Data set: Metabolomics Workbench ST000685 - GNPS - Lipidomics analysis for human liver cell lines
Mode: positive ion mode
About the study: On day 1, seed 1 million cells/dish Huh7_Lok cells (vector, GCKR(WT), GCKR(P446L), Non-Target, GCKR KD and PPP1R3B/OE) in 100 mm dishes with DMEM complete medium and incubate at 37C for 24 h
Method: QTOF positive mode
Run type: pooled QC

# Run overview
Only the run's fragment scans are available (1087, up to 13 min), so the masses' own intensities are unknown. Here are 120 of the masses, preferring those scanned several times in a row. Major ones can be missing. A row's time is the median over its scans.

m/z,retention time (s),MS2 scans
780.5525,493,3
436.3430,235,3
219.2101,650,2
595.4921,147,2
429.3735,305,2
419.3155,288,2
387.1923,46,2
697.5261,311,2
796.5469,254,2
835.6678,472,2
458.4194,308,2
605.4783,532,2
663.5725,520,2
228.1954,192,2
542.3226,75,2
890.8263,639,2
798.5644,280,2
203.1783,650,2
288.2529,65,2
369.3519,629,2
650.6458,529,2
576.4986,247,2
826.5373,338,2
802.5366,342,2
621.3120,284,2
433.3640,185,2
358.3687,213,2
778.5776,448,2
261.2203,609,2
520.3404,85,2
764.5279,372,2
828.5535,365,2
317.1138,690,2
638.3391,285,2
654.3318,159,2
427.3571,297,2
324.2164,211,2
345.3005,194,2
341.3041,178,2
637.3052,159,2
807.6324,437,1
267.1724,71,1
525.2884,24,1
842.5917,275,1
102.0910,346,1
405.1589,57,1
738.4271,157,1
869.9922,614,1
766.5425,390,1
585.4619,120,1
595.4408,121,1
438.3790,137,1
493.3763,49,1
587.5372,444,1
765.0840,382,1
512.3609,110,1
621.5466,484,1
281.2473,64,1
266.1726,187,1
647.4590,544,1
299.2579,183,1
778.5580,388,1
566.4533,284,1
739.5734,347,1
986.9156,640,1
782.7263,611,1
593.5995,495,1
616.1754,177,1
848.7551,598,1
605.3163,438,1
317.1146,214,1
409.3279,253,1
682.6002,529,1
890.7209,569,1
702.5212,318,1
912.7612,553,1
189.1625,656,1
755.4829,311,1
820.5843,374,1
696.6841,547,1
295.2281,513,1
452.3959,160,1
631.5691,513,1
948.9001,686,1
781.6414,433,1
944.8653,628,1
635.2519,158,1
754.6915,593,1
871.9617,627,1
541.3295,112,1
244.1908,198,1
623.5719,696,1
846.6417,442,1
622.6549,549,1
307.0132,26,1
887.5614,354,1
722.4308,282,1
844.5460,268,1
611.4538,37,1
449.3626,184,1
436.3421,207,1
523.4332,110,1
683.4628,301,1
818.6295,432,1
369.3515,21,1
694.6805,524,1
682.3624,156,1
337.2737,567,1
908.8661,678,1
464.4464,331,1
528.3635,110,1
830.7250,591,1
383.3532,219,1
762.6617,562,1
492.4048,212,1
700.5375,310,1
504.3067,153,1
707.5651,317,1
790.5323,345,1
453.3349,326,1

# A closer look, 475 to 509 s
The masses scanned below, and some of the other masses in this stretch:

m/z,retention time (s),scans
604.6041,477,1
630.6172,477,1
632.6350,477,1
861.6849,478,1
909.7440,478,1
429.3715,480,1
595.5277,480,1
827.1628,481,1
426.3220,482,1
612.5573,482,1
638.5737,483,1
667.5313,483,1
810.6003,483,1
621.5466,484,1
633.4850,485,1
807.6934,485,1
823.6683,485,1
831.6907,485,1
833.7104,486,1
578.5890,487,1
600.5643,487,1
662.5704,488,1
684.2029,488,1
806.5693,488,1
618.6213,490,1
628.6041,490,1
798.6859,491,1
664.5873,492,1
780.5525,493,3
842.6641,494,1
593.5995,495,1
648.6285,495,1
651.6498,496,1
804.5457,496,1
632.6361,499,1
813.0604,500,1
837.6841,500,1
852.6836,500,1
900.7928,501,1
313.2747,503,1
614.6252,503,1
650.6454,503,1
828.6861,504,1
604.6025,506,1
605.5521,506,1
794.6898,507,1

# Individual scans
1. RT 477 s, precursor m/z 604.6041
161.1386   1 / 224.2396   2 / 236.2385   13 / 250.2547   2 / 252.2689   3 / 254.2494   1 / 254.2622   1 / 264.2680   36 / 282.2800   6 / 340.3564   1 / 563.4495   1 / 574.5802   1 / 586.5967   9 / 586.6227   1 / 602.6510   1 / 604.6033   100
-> Lipid: Cer 40:1;O2 (C40H79NO3, [M+H-H2O]+).
Assigned peaks:
  m/z 604.6033 C40H78NO2+ (precursor)
  m/z 282.2800 C18H36NO+
  m/z 264.2680 C18H34N+
  m/z 252.2689 C17H34N+

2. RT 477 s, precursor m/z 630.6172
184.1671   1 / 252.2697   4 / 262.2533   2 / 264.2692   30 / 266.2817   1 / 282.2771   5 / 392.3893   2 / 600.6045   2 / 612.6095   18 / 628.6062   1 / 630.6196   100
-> Fragments are those of a ceramide. Mass fits Cer 18:1;O2/24:1, C42H81NO3, as [M+H-H2O]+.
Assigned peaks:
  m/z 630.6196 C42H80NO2+ (precursor)
  m/z 612.6095 C42H78NO+
  m/z 600.6045 C41H78NO+
  m/z 392.3893 C26H50NO+
  m/z 282.2771 C18H36NO+
  m/z 264.2692 C18H34N+
  m/z 262.2533 C18H32N+

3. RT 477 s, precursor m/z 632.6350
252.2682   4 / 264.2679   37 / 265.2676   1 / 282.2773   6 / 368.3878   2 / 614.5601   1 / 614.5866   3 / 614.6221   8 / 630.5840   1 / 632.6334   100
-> The fragments point to ceramide: Cer 18:1;O2/24:0, C42H83NO3, [M+H-H2O]+.
Assigned peaks:
  m/z 632.6334 C42H82NO2+ (precursor)
  m/z 614.6221 C42H80NO+
  m/z 368.3878 C24H50NO+
  m/z 282.2773 C18H36NO+
  m/z 264.2679 C18H34N+
  m/z 252.2682 C17H34N+

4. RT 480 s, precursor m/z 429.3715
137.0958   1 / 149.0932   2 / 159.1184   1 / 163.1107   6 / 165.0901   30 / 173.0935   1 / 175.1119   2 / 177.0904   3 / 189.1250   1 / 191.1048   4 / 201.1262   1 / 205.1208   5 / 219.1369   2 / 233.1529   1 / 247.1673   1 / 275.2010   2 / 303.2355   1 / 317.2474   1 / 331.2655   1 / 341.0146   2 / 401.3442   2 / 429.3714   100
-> Composition C29H49O2+; not identified further. Estimated probability 0.99. Likely class: Prenol lipids.
Chance of each structure:
  Cc1c(C)c2c(c(C)c1O)C=CC(C)(CCCC(C)CCCC(C)CCCC(C)C)O2 as [M+H]+: 0.12
  Tocopherylquinone, CC1=C(C)C(=O)C(CCC(C)(O)CCCC(C)CCCC(C)CCCC(C)C)=C(C)C1=O as [M+H-H2O]+: 0.09
  Cc1c(C)c2c(c(C)c1O)CCC(C)(CCCC(C)CCCC(C)CCCC(C)(C)O)O2 as [M+H-H2O]+: 0.04
  13-hydroxy-alpha-tocopherol, Cc1c(C)c2c(c(C)c1O)CCC(C)(CCCC(C)CCCC(C)CCCC(C)CO)O2 as [M+H-H2O]+: 0.03
  not listed: 0.72
Assigned peaks:
  m/z 429.3714 C29H49O2+ (precursor)
  m/z 317.2474 C21H33O2+
  m/z 275.2010 C18H27O2+
  m/z 247.1673 C16H23O2+
  m/z 219.1369 C14H19O2+
  m/z 205.1208 C13H17O2+
  m/z 201.1262 C14H17O+
  m/z 177.0904 C11H13O2+
  m/z 175.1119 C12H15O+
  m/z 165.0901 C10H13O2+
  m/z 163.1107 C11H15O+
  m/z 137.0958 C9H13O+

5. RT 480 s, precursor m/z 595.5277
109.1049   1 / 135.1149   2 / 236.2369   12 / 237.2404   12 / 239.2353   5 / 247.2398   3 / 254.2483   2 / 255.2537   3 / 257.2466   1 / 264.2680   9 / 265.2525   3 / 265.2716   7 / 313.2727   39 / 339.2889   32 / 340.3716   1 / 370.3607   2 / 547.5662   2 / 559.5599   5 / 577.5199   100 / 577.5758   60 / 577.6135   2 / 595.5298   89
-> C37H71O5+; most likely C37H70O5 as [M+H]+. No structure assigned. Estimated probability 1.00. Likely class: Glycerolipids.
Assigned peaks:
  m/z 595.5298 C37H71O5+ (precursor)
  m/z 577.5199 C37H69O4+
  m/z 339.2889 C21H39O3+
  m/z 313.2727 C19H37O3+
  m/z 239.2353 C16H31O+

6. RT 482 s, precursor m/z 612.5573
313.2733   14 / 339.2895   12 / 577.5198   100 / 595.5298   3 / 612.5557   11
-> Elutes with scan 5, and together they fit one molecule, C37H70O5, as [M+H]+ there and [M+NH4]+ here. So this ion is probably C37H74NO5+.
Assigned peaks:
  m/z 612.5557 C37H74NO5+ (precursor)
  m/z 577.5198 C37H69O4+
  m/z 339.2895 C21H39O3+
  m/z 313.2733 C19H37O3+

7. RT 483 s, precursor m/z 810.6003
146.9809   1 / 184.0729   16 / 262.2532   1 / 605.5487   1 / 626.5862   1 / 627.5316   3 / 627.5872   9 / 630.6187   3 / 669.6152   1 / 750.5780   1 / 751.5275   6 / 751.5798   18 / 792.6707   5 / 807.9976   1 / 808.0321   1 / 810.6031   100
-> Tentative composition C46H85NO8P+. This spectrum alone may not be enough to confirm it. Estimated probability 0.63.
Assigned peaks:
  m/z 810.6031 C46H85NO8P+ (precursor)
  m/z 751.5275 C43H76O8P+
  m/z 750.5780 C44H81NO6P+
  m/z 630.6187 C42H80NO2+
  m/z 627.5872 C39H79O5+
  m/z 627.5316 C41H71O4+
  m/z 626.5862 C42H76NO2+
  m/z 605.5487 C39H73O4+
  m/z 262.2532 C18H32N+
  m/z 184.0729 C5H15NO4P+

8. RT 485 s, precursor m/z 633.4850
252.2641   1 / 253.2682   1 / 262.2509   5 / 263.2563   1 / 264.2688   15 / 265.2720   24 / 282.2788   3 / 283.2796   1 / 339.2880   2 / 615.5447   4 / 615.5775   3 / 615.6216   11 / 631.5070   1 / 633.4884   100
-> Comes out with scan 5, and together they fit one molecule, C37H70O5, as [M+H]+ there and [M+K]+ here. That would make the ion C37H70KO5+.

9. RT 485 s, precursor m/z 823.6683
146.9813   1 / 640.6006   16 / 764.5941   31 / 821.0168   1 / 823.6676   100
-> C46H93N2NaO6P+; most likely C46H93N2O6P as [M+Na]+. No structure assigned. Estimated probability 0.91. Likely class: Sphingolipids.
Assigned peaks:
  m/z 823.6676 C46H93N2NaO6P+ (precursor)
  m/z 764.5941 C43H84NNaO6P+

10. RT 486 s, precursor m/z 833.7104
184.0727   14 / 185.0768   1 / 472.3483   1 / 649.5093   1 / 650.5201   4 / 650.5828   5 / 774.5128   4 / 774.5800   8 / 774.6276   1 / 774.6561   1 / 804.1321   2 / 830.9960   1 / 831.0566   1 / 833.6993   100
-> C47H98N2O7P+; most likely C47H97N2O7P as [M+H]+. No structure assigned. Estimated probability 0.90.
Assigned peaks:
  m/z 833.6993 C47H98N2O7P+ (precursor)
  m/z 650.5828 C37H81NO5P+
  m/z 184.0727 C5H15NO4P+

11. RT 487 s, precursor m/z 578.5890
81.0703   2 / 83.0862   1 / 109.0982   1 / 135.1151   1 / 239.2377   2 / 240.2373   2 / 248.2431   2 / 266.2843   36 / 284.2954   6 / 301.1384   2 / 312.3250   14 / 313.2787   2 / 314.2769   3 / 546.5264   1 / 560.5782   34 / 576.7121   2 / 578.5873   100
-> Composition C38H76NO2+; not identified further. Estimated probability 1.00.
Assigned peaks:
  m/z 578.5873 C38H76NO2+ (precursor)
  m/z 560.5782 C38H74NO+
  m/z 312.3250 C20H42NO+
  m/z 284.2954 C18H38NO+
  m/z 266.2843 C18H36N+
  m/z 239.2377 C16H31O+
  m/z 81.0703 C6H9+

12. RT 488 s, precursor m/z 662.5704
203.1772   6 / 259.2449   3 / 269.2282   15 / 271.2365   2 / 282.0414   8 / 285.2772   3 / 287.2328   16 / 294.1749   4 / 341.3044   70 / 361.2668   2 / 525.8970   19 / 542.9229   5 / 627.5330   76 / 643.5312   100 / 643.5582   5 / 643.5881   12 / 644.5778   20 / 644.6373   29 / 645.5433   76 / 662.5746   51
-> Composition C41H76NO5+; not identified further. Estimated probability 1.00.
Assigned peaks:
  m/z 662.5746 C41H76NO5+ (precursor)
  m/z 645.5433 C41H73O5+
  m/z 627.5330 C41H71O4+
  m/z 341.3044 C21H41O3+

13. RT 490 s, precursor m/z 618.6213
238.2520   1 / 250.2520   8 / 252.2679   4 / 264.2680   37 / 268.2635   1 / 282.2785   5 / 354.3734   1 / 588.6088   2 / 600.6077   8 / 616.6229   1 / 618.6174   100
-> Composition C41H80NO2+; not identified further. Estimated probability 1.00. Likely class: Sphingolipids.
Assigned peaks:
  m/z 618.6174 C41H80NO2+ (precursor)
  m/z 600.6077 C41H78NO+
  m/z 588.6088 C40H78NO+
  m/z 282.2785 C18H36NO+
  m/z 264.2680 C18H34N+
  m/z 252.2679 C17H34N+
  m/z 250.2520 C17H32N+

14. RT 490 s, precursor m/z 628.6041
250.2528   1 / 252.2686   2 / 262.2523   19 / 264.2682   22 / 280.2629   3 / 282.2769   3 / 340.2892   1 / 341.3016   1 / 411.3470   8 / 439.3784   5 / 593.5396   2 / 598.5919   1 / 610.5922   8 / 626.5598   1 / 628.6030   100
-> ceramide; Cer 42:3;O2; C42H79NO3; [M+H-H2O]+.
Assigned peaks:
  m/z 628.6030 C42H78NO2+ (precursor)
  m/z 610.5922 C42H76NO+
  m/z 598.5919 C41H76NO+
  m/z 282.2769 C18H36NO+
  m/z 280.2629 C18H34NO+
  m/z 264.2682 C18H34N+
  m/z 262.2523 C18H32N+
  m/z 252.2686 C17H34N+
  m/z 250.2528 C17H32N+

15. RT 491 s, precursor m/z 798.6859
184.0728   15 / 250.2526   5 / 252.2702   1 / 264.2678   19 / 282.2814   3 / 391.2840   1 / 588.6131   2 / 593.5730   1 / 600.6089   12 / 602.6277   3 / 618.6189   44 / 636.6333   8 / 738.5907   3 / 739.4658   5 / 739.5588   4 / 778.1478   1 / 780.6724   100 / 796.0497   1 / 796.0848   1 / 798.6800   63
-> C47H92NO8+; most likely C47H91NO8 as [M+H]+. No structure assigned. Estimated probability 0.99. Likely class: Sphingolipids.
Assigned peaks:
  m/z 798.6800 C47H92NO8+ (precursor)
  m/z 780.6724 C47H90NO7+
  m/z 618.6189 C41H80NO2+
  m/z 600.6089 C41H78NO+
  m/z 264.2678 C18H34N+
  m/z 250.2526 C17H32N+

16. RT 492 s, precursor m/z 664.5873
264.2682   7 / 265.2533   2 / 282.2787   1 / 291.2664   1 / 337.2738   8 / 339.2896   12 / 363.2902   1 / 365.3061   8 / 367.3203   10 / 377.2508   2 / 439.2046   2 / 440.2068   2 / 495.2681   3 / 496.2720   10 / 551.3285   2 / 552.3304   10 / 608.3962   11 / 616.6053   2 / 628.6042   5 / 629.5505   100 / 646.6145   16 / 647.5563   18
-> Tentative composition C41H78NO5+.
Assigned peaks:
  m/z 647.5563 C41H75O5+
  m/z 629.5505 C41H73O4+
  m/z 367.3203 C23H43O3+
  m/z 339.2896 C21H39O3+
  m/z 337.2738 C21H37O3+
  m/z 264.2682 C18H34N+

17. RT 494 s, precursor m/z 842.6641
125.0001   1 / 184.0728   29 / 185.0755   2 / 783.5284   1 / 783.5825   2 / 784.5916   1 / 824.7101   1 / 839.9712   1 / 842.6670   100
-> C48H93NO8P+; most likely C48H92NO8P as [M+H]+. No structure assigned. Estimated probability 0.98. Likely class: Glycerophospholipids.
Assigned peaks:
  m/z 842.6670 C48H93NO8P+ (precursor)
  m/z 783.5825 C45H84O8P+
  m/z 184.0728 C5H15NO4P+

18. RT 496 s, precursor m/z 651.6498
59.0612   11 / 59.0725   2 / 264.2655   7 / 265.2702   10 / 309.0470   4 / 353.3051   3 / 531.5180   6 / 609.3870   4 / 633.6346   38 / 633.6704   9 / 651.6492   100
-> Neutral losses: H2O to 633.6346. By mass alone: 59.0612 C2H7N2+. Formula: undetermined. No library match.

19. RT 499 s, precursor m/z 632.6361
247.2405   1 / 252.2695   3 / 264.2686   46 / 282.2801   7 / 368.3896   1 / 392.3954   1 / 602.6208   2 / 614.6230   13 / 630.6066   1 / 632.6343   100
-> Composition C42H82NO2+; not identified further. Estimated probability 1.00. Likely class: Sphingolipids.
Assigned peaks:
  m/z 632.6343 C42H82NO2+ (precursor)
  m/z 614.6230 C42H80NO+
  m/z 602.6208 C41H80NO+
  m/z 282.2801 C18H36NO+
  m/z 264.2686 C18H34N+
  m/z 252.2695 C17H34N+

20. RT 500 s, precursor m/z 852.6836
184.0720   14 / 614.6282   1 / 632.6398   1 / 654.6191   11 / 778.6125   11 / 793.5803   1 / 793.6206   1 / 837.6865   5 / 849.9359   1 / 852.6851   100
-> [M+H]+ of PC O-42:4, C50H94NO7P (rule-based lipid annotation).
Assigned peaks:
  m/z 852.6851 C50H95NO7P+ (precursor)
  m/z 778.6125 C46H85NO6P+
  m/z 654.6191 C44H80NO2+
  m/z 184.0720 C5H15NO4P+

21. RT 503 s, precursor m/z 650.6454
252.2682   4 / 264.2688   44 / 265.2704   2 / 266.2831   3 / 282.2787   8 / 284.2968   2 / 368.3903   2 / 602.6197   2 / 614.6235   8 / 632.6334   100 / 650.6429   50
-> The fragments point to ceramide: Cer 18:1;O2/24:0, C42H83NO3, [M+H]+.
Assigned peaks:
  m/z 650.6429 C42H84NO3+ (precursor)
  m/z 632.6334 C42H82NO2+
  m/z 614.6235 C42H80NO+
  m/z 282.2787 C18H36NO+
  m/z 264.2688 C18H34N+
  m/z 252.2682 C17H34N+

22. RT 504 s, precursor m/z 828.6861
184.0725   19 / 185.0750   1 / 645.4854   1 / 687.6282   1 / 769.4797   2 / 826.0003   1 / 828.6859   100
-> Lipid: PC O-40:2 (C48H94NO7P, [M+H]+).
Assigned peaks:
  m/z 828.6859 C48H95NO7P+ (precursor)
  m/z 687.6282 C45H83O4+
  m/z 645.4854 C36H70O7P+
  m/z 184.0725 C5H15NO4P+

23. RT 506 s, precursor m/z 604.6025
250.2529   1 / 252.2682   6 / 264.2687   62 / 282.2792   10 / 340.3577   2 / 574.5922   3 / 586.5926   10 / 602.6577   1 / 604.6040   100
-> Cer 18:1;O2/22:0, C40H79NO3, [M+H-H2O]+; ceramide by its class-specific fragments.
Assigned peaks:
  m/z 604.6040 C40H78NO2+ (precursor)
  m/z 586.5926 C40H76NO+
  m/z 574.5922 C39H76NO+
  m/z 282.2792 C18H36NO+
  m/z 264.2687 C18H34N+
  m/z 252.2682 C17H34N+

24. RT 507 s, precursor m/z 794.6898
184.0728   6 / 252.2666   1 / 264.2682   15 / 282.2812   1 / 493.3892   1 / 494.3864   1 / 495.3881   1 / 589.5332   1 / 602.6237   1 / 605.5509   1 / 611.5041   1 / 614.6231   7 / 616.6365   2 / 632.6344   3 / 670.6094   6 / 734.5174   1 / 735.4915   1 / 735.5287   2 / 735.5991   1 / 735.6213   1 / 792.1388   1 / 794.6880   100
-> Neutral losses: C6H10O5 to 632.6344, C6H12O6 to 614.6231. Formula: undetermined. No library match.

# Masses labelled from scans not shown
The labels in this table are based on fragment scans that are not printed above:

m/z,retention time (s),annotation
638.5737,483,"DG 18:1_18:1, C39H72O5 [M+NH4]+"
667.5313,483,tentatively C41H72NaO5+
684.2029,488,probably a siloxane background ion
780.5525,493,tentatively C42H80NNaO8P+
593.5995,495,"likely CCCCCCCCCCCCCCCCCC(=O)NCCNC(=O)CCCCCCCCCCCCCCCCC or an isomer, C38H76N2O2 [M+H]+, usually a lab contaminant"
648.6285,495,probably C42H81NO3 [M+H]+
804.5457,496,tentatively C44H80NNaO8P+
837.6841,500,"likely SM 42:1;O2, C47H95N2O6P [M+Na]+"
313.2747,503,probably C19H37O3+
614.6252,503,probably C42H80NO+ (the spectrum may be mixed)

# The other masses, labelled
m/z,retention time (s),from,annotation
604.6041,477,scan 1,"Cer 40:1;O2, C40H79NO3 [M+H-H2O]+"
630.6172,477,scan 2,"Cer 18:1;O2/24:1, C42H81NO3 [M+H-H2O]+"
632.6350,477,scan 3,"Cer 18:1;O2/24:0, C42H83NO3 [M+H-H2O]+"
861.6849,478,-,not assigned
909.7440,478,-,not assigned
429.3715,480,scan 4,C29H49O2+
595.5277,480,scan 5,probably C37H70O5 [M+H]+
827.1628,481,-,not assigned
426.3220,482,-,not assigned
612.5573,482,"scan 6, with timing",probably [M+NH4]+ of the molecule that gives 595.5277 (C37H70O5)
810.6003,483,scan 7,tentatively C46H85NO8P+
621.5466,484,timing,probably [M+H]+ of the molecule that gives 638.5737 (DG 18:1_18:1)
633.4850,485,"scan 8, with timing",probably [M+K]+ of the molecule that gives 595.5277 (C37H70O5)
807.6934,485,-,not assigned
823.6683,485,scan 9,probably C46H93N2O6P [M+Na]+
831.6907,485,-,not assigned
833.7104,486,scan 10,probably C47H97N2O7P [M+H]+
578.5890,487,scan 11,C38H76NO2+
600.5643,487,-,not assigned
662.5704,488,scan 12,C41H76NO5+
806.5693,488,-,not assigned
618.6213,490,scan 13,C41H80NO2+
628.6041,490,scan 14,"Cer 42:3;O2, C42H79NO3 [M+H-H2O]+"
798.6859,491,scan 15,probably C47H91NO8 [M+H]+
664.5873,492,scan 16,tentatively C41H78NO5+
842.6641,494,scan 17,probably C48H92NO8P [M+H]+
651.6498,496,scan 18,not assigned
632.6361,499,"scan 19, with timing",probably [M+H-H2O]+ of the molecule that gives 650.6454 (Cer 18:1;O2/24:0)
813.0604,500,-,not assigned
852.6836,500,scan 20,"PC O-42:4, C50H94NO7P [M+H]+"
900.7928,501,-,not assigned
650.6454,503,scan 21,"Cer 18:1;O2/24:0, C42H83NO3 [M+H]+"
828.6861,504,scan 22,"PC O-40:2, C48H94NO7P [M+H]+"
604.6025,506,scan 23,"Cer 18:1;O2/22:0, C40H79NO3 [M+H-H2O]+"
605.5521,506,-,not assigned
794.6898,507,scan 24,not assigned

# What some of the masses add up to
- At 480 s, 3 masses probably come from one molecule, C37H70O5: 595.5277 [M+H]+, 612.5573 [M+NH4]+ and 633.4850 [M+K]+.
- At 483 s, 2 masses probably come from one molecule, DG 18:1_18:1 (C39H72O5): 638.5737 [M+NH4]+ and 621.5466 [M+H]+.
- At 503 s, 2 masses probably come from one molecule, Cer 18:1;O2/24:0 (C42H83NO3): 650.6454 [M+H]+ and 632.6361 [M+H-H2O]+.